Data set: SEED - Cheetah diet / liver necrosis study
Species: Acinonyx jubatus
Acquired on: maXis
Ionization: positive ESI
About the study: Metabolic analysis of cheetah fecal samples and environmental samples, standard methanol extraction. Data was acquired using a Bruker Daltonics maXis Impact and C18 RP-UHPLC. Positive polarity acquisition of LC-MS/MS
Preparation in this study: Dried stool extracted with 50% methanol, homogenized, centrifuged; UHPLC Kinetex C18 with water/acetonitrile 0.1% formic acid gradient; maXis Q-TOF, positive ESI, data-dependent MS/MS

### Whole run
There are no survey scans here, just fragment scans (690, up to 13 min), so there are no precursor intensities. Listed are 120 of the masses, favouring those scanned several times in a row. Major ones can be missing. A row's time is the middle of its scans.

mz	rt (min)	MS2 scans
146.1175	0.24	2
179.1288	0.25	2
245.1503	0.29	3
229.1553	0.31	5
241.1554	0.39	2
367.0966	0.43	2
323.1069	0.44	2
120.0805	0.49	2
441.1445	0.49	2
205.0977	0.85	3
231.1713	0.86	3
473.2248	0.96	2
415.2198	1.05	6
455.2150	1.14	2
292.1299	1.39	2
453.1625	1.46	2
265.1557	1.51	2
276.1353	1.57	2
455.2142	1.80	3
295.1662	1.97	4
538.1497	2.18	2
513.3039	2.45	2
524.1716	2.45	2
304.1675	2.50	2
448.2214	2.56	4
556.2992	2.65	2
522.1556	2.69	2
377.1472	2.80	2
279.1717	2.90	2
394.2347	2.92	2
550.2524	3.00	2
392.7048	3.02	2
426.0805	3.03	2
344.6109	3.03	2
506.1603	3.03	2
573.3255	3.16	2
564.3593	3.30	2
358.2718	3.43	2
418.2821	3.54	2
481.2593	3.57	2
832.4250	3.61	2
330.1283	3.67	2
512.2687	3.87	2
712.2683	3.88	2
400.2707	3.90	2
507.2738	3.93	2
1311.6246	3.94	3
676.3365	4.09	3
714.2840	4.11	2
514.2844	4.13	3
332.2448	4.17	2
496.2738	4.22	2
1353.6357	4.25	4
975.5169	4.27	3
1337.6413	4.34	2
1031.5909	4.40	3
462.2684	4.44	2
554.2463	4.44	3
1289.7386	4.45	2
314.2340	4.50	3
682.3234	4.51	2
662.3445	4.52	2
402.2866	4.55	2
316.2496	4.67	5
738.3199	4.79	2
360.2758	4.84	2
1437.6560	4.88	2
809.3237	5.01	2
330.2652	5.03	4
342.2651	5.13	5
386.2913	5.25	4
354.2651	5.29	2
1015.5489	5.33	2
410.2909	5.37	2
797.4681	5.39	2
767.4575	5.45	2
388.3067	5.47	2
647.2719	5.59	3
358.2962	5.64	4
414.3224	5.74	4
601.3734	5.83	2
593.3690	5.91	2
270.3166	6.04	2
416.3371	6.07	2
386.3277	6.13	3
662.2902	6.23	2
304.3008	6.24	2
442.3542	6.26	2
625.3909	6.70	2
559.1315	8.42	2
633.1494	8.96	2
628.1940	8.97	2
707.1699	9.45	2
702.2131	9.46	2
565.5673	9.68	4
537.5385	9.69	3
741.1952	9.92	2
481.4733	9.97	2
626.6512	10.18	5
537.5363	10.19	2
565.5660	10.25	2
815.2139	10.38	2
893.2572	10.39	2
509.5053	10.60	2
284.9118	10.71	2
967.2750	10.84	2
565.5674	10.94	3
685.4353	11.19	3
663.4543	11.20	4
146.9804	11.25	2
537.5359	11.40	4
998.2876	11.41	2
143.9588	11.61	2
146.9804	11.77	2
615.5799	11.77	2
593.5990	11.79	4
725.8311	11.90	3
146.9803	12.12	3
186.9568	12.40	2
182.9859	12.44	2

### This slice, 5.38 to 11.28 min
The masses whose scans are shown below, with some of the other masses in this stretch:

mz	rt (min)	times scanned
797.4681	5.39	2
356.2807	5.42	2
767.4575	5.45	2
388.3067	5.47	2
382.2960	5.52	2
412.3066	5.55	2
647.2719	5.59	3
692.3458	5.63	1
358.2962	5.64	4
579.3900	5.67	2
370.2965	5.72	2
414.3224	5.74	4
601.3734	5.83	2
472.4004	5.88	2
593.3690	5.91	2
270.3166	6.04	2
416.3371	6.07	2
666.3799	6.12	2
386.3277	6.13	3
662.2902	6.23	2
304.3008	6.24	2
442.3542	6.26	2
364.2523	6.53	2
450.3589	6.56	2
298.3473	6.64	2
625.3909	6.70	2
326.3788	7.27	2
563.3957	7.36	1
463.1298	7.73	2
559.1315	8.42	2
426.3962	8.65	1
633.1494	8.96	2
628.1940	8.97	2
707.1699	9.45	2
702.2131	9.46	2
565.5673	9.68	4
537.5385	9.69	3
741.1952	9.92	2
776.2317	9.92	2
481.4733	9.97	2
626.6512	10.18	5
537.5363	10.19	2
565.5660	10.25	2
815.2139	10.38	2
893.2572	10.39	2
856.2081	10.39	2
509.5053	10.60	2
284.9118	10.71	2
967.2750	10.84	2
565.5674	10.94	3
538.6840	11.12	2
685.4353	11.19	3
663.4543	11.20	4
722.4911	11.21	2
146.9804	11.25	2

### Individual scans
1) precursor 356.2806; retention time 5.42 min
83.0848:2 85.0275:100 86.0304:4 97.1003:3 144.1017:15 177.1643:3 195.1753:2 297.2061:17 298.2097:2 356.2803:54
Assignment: Fragments are those of a acylcarnitine. Mass fits CAR 13:1, C20H37NO4, as [M+H]+. Double-bond position and branching are not determined.
Peaks:
  85.0275 = C4H5O2+
  144.1017 = C7H14NO2+
  297.2061 = C17H29O4+
  356.2803 = C20H38NO4+ precursor

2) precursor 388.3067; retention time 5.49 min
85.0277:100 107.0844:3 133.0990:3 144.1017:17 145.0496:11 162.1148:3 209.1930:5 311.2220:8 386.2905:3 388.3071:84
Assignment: CAR 14:0;O, C21H41NO5, [M+H]+; acylcarnitine by its class-specific fragments. Only the carbons, unsaturation and extra oxygens of the chain are known.
Peaks:
  85.0277 = C4H5O2+
  144.1017 = C7H14NO2+
  145.0496 = C6H9O4+
  311.2220 = C18H31O4+
  388.3071 = C21H42NO5+ precursor

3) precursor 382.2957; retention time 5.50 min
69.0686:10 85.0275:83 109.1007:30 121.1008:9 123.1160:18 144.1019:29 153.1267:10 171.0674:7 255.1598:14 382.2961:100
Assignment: Composition C22H40NO4+; not identified further.
Peaks:
  85.0275 = C4H5O2+
  109.1007 = C8H13+
  121.1008 = C9H13+
  123.1160 = C9H15+
  144.1019 = C7H14NO2+
  153.1267 = C10H17O+
  255.1598 = C14H23O4+
  382.2961 = C22H40NO4+ precursor

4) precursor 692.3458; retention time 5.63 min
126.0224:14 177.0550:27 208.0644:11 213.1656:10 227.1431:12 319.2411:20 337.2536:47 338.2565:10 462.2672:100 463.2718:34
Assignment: Likely formula C36H53NO10S ([M+H]+, ion C36H54NO10S+). Likely class: Steroids and steroid derivatives.
Possible structures for C36H53NO10S [M+H]+ (probability):
  COc1cc(C=CC(=O)OC2CCC3(C)C(C2)CC(O)C2C3CC(O)C3(C)C(C(C)CCC(=O)NCCS(=O)(=O)O)CCC23)ccc1O (in silico) 0.17
  none of these 0.83
Peaks:
  126.0224 = C2H8NO3S+
  177.0550 = C10H9O3+
  208.0644 = C7H14NO4S+
  227.1431 = C16H19O+
  319.2411 = C24H31+
  337.2536 = C24H33O+

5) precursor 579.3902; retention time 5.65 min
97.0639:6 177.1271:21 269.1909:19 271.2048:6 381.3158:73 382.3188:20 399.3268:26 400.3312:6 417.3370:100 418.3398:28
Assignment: Likely formula C33H54O8 ([M+H]+, ion C33H55O8+). Likely class: Steroids and steroid derivatives.
Peaks:
  97.0639 = C6H9O+
  177.1271 = C12H17O+
  269.1909 = C19H25O+
  271.2048 = C19H27O+
  381.3158 = C27H41O+
  399.3268 = C27H43O2+
  417.3370 = C27H45O3+

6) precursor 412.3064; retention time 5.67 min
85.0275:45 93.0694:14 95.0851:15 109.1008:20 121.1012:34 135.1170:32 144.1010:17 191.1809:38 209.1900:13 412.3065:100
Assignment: CAR 16:2;O, C23H41NO5, [M+H]+; acylcarnitine by its class-specific fragments.
Peaks:
  85.0275 = C4H5O2+
  93.0694 = C7H9+
  95.0851 = C7H11+
  109.1008 = C8H13+
  121.1012 = C9H13+
  135.1170 = C10H15+
  144.1010 = C7H14NO2+
  191.1809 = C14H23+
  209.1900 = C14H25O+
  412.3065 = C23H42NO5+ precursor

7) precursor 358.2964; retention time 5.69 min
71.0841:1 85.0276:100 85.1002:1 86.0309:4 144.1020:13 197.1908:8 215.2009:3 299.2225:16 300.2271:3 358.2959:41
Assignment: [M+H]+ of CAR 13:0, C20H39NO4 (rule-based lipid annotation). Branching and the place of the chain on the backbone are not determined.
Peaks:
  85.0276 = C4H5O2+
  144.1020 = C7H14NO2+
  197.1908 = C13H25O+
  299.2225 = C17H31O4+
  358.2959 = C20H40NO4+ precursor

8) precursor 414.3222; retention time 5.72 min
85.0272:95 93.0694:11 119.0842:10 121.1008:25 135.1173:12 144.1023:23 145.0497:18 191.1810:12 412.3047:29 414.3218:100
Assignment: CAR 16:1;O, C23H43NO5, [M+H]+; acylcarnitine by its class-specific fragments. Only the carbons, unsaturation and extra oxygens of the chain are known.
Peaks:
  93.0694 = C7H9+
  121.1008 = C9H13+
  135.1173 = C10H15+
  144.1023 = C7H14NO2+
  145.0497 = C6H9O4+
  414.3218 = C23H44NO5+ precursor

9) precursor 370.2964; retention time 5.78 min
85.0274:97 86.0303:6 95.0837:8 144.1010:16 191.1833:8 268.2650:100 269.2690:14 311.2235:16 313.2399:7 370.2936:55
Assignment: Lipid: CAR 14:1 (C21H39NO4, [M+H]+).
Peaks:
  144.1010 = C7H14NO2+
  268.2650 = C17H34NO+
  311.2235 = C18H31O4+
  370.2936 = C21H40NO4+ precursor

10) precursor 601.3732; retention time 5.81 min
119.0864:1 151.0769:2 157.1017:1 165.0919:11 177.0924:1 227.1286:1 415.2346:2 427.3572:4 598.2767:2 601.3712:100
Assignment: Likely formula C33H54O8 ([M+Na]+, ion C33H54NaO8+). Likely class: Steroids and steroid derivatives. This ion alone may not settle the call.
Peaks:
  119.0864 = C9H11+
  157.1017 = C12H13+
  165.0919 = C10H13O2+
  227.1286 = C12H19O4+
  415.2346 = C21H35O8+
  601.3712 = C33H54NaO8+ precursor

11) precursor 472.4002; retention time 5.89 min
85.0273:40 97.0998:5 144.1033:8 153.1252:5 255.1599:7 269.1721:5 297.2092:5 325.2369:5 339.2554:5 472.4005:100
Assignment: CAR 20:0;O, C27H53NO5, [M+H]+; acylcarnitine by its class-specific fragments. The places of the oxygens and of any double bond are not determined.
Peaks:
  255.1599 = C14H23O4+
  472.4005 = C27H54NO5+ precursor

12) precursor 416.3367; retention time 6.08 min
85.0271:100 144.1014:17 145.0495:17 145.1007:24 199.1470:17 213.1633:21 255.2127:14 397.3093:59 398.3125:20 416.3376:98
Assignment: acylcarnitine; CAR 16:0;O; C23H45NO5; [M+H]+. The places of the oxygens and of any double bond are not determined.
Peaks:
  144.1014 = C7H14NO2+
  145.0495 = C6H9O4+
  145.1007 = C11H13+
  199.1470 = C15H19+
  213.1633 = C16H21+
  416.3376 = C23H46NO5+ precursor

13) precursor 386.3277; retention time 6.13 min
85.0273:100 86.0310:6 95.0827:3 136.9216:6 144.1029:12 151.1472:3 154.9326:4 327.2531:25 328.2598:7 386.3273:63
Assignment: [M+H]+ of CAR 15:0, C22H43NO4 (rule-based lipid annotation). The spectrum gives chain length, not branching or attachment site.
Peaks:
  144.1029 = C7H14NO2+
  327.2531 = C19H35O4+
  386.3273 = C22H44NO4+ precursor

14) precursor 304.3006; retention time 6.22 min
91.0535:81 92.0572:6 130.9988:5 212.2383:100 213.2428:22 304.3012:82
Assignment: [M]+ of C21H38N: Benzododecinium, CCCCCCCCCCCC[N+](C)(C)Cc1ccccc1, or an isomer much like it. Likely class: Benzene and substituted derivatives.
Peaks:
  91.0535 = C7H7+
  212.2383 = C14H30N+
  304.3012 = C21H38N+ precursor

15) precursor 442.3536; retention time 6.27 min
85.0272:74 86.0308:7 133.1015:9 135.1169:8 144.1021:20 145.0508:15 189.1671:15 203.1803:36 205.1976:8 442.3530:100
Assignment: Lipid: CAR 18:1;O (C25H47NO5, [M+H]+).
Peaks:
  133.1015 = C10H13+
  135.1169 = C10H15+
  144.1021 = C7H14NO2+
  203.1803 = C15H23+
  442.3530 = C25H48NO5+ precursor

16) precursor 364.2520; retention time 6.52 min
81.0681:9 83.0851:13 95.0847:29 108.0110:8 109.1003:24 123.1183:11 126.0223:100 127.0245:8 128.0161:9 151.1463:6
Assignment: [M+H]+ of Tau-C16:0 (C18H37NO4S); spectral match. CCCCCCCCCCCCCCCC(=O)NCCS(=O)(=O)O Branching and double-bond position are not determined by this spectrum. Compound class: Fatty Acyls.
Peaks:
  83.0851 = C6H11+
  95.0847 = C7H11+
  108.0110 = C2H6NO2S+
  109.1003 = C8H13+
  126.0223 = C2H8NO3S+
  128.0161 = C5H6NOS+

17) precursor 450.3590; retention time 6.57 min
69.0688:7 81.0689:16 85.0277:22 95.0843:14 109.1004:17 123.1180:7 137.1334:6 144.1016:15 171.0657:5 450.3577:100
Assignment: Composition C27H48NO4+; not identified further. Likely class: Prenol lipids.
Peaks:
  81.0689 = C6H9+
  85.0277 = C4H5O2+
  109.1004 = C8H13+
  123.1180 = C9H15+
  137.1334 = C10H17+
  144.1016 = C7H14NO2+
  171.0657 = C8H11O4+
  450.3577 = C27H48NO4+ precursor

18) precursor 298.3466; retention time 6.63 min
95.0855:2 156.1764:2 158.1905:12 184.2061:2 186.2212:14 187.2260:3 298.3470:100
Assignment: Composition C20H44N+; not identified further. Likely class: Organonitrogen compounds.
Peaks:
  158.1905 = C10H24N+
  184.2061 = C12H26N+
  186.2212 = C12H28N+
  298.3470 = C20H44N+ precursor

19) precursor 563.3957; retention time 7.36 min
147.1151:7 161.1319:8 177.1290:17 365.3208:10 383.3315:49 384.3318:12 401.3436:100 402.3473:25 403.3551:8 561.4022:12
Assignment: Likely formula C33H54O7 ([M+H]+, ion C33H55O7+). Likely class: Steroids and steroid derivatives.
Peaks:
  161.1319 = C12H17+
  365.3208 = C27H41+
  383.3315 = C27H43O+
  401.3436 = C27H45O2+
  403.3551 = C27H47O2+

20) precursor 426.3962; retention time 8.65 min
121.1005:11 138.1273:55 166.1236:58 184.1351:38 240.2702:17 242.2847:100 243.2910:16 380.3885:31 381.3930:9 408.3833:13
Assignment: Likely formula C26H51NO3 ([M+H]+, ion C26H52NO3+). Likely class: Fatty Acyls.
Possible structures for C26H51NO3 [M+H]+ (probability):
  CCCCCCCCCCCCCCCCNC(=O)CCCCCCCCC(=O)O (in silico) 0.18
  none of these 0.82
Peaks:
  121.1005 = C9H13+
  138.1273 = C9H16N+
  166.1236 = C10H16NO+
  240.2702 = C16H34N+
  242.2847 = C16H36N+
  380.3885 = C25H50NO+
  408.3833 = C26H50NO2+

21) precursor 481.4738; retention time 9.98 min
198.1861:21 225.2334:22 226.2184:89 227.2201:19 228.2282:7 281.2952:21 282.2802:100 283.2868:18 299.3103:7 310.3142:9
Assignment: Likely formula C30H60N2O2 ([M+H]+, ion C30H61N2O2+).
Possible structures for C30H60N2O2 [M+H]+ (probability):
  CCCCCCCCCCCCCCCC(=O)NCCNC(=O)CCCCCCCCCCC (in silico) 0.18
  none of these 0.82
Peaks:
  198.1861 = C12H24NO+
  225.2334 = C14H29N2+
  281.2952 = C18H37N2+
  282.2802 = C18H36NO+

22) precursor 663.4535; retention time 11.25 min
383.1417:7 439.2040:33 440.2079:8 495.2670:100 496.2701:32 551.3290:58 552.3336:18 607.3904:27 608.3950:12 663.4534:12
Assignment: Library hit: Tris(2,4-di-tert-butylphenyl)phosphate; C42H63O4P; [M+H]+; CC(C)(C)c1ccc(OP(=O)(Oc2ccc(C(C)(C)C)cc2C(C)(C)C)Oc2ccc(C(C)(C)C)cc2C(C)(C)C)c(C(C)(C)C)c1. Stereochemistry is not determined. Belongs to Organic acids and derivatives > Organic phosphoric acids and derivatives.
Peaks:
  383.1417 = C22H24O4P+
  439.2040 = C26H32O4P+
  495.2670 = C30H40O4P+
  551.3290 = C34H48O4P+
  607.3904 = C38H56O4P+
  663.4534 = C42H64O4P+ precursor

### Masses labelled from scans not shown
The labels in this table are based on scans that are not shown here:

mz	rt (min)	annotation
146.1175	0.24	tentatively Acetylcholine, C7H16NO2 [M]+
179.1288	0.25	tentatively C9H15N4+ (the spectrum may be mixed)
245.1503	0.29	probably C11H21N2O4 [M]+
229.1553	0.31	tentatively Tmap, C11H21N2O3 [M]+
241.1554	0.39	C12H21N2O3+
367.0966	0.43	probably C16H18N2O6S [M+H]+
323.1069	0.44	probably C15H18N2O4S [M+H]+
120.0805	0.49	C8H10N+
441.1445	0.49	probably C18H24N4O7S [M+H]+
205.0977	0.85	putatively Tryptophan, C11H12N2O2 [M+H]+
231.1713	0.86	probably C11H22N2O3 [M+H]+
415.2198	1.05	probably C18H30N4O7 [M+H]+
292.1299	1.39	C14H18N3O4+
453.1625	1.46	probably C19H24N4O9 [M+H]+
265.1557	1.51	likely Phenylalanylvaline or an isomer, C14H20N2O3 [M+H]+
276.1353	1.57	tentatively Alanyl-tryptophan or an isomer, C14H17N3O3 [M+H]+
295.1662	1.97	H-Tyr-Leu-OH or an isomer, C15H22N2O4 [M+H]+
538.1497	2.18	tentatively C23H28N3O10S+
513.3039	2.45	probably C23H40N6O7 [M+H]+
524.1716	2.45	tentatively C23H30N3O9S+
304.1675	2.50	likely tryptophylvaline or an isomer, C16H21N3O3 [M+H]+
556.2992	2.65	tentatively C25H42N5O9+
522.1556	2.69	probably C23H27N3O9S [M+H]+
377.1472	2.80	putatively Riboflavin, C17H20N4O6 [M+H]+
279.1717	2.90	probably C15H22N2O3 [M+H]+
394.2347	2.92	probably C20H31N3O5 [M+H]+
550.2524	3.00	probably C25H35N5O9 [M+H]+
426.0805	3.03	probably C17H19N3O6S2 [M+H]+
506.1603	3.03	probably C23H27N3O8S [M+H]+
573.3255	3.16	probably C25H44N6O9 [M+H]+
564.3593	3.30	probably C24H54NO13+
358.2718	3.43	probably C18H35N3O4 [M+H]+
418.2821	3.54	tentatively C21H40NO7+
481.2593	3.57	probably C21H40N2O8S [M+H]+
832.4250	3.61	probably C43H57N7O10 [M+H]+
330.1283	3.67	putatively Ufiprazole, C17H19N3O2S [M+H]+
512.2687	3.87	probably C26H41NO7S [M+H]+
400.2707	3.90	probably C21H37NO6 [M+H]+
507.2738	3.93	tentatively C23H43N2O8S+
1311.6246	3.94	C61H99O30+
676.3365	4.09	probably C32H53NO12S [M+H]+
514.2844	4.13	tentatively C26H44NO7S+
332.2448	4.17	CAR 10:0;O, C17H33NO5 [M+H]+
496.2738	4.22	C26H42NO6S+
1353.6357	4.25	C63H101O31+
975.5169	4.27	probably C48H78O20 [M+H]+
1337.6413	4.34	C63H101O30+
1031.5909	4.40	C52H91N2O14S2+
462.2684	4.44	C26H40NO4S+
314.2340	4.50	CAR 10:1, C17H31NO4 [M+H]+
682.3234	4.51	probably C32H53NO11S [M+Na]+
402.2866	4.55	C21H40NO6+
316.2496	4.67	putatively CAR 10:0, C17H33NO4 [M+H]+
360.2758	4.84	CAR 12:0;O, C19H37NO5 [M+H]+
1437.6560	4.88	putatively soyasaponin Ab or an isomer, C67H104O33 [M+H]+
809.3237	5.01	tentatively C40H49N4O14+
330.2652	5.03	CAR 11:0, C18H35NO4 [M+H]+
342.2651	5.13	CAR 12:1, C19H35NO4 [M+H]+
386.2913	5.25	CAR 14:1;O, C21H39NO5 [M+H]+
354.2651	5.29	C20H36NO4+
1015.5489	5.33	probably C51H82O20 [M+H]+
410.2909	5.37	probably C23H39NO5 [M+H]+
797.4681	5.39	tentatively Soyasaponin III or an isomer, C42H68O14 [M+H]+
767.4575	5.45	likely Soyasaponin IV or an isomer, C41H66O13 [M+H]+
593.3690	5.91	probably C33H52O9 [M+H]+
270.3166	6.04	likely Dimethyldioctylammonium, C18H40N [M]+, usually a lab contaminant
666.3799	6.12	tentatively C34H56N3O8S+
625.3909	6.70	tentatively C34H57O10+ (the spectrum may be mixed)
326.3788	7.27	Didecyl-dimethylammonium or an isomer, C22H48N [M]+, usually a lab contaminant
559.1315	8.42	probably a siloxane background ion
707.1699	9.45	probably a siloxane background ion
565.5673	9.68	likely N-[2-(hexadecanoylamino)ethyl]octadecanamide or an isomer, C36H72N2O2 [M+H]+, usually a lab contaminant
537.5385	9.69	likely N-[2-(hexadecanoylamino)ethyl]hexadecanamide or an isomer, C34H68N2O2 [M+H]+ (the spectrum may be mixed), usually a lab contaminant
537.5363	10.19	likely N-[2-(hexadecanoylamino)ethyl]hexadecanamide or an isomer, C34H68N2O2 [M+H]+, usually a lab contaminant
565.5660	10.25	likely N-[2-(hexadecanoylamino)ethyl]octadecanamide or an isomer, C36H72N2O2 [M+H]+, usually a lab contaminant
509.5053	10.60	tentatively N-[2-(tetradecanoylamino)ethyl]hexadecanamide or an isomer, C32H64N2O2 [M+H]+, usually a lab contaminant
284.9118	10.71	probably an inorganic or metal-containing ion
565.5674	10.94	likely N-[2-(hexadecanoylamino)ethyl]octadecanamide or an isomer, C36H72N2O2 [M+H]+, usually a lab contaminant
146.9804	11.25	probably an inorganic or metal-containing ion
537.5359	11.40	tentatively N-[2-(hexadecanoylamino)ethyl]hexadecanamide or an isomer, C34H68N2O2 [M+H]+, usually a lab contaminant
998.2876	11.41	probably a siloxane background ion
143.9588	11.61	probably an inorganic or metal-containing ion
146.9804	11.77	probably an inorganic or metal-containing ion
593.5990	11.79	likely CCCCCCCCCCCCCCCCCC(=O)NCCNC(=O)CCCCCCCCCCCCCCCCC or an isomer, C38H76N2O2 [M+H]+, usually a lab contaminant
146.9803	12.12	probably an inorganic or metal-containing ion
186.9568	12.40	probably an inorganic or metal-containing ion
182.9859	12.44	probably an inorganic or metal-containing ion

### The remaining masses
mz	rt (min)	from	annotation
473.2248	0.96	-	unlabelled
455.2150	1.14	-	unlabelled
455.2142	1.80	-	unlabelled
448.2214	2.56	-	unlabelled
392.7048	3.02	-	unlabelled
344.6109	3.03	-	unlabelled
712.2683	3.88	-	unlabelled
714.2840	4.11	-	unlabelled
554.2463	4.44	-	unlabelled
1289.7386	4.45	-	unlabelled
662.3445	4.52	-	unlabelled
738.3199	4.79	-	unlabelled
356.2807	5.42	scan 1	CAR 13:1, C20H37NO4 [M+H]+
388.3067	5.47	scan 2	CAR 14:0;O, C21H41NO5 [M+H]+
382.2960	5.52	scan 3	C22H40NO4+
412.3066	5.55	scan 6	CAR 16:2;O, C23H41NO5 [M+H]+
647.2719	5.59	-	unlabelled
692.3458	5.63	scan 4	probably C36H53NO10S [M+H]+
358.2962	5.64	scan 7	CAR 13:0, C20H39NO4 [M+H]+
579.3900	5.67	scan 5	probably C33H54O8 [M+H]+
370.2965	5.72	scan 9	CAR 14:1, C21H39NO4 [M+H]+
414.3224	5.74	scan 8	CAR 16:1;O, C23H43NO5 [M+H]+
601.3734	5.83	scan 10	probably C33H54O8 [M+Na]+
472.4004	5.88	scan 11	CAR 20:0;O, C27H53NO5 [M+H]+
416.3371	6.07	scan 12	CAR 16:0;O, C23H45NO5 [M+H]+
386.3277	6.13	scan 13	CAR 15:0, C22H43NO4 [M+H]+
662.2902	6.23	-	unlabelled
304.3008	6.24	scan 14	Benzododecinium or an isomer, C21H38N [M]+, usually a lab contaminant
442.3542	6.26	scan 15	CAR 18:1;O, C25H47NO5 [M+H]+
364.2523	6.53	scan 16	putatively Tau-C16:0 or an isomer, C18H37NO4S [M+H]+
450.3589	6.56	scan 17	C27H48NO4+
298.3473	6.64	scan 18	C20H44N+
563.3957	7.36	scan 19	probably C33H54O7 [M+H]+
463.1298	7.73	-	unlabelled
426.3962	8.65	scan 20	probably C26H51NO3 [M+H]+
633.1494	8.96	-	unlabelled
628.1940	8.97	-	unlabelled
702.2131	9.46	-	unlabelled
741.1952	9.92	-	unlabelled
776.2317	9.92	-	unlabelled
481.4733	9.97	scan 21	probably C30H60N2O2 [M+H]+
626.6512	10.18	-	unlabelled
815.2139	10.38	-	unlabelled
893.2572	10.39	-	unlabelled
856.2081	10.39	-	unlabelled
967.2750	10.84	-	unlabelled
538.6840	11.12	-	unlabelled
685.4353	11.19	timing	probably [M+Na]+ of the molecule that gives 663.4543 (putatively Tris(2,4-di-tert-butylphenyl)phosphate), usually a lab contaminant
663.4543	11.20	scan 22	putatively Tris(2,4-di-tert-butylphenyl)phosphate, C42H63O4P [M+H]+, usually a lab contaminant
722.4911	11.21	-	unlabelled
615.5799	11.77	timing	probably [M+Na]+ of the molecule that gives 593.5990 (C38H76N2O2), usually a lab contaminant
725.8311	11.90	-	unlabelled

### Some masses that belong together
- At 11.20 min, 2 masses probably come from one molecule, putatively Tris(2,4-di-tert-butylphenyl)phosphate (C42H63O4P), usually a lab contaminant: 663.4543 [M+H]+ and 685.4353 [M+Na]+.
- At 11.79 min, 2 masses probably come from one molecule, likely CCCCCCCCCCCCCCCCCC(=O)NCCNC(=O)CCCCCCCCCCCCCCCCC or an isomer (C38H76N2O2), usually a lab contaminant: 593.5990 [M+H]+ and 615.5799 [M+Na]+.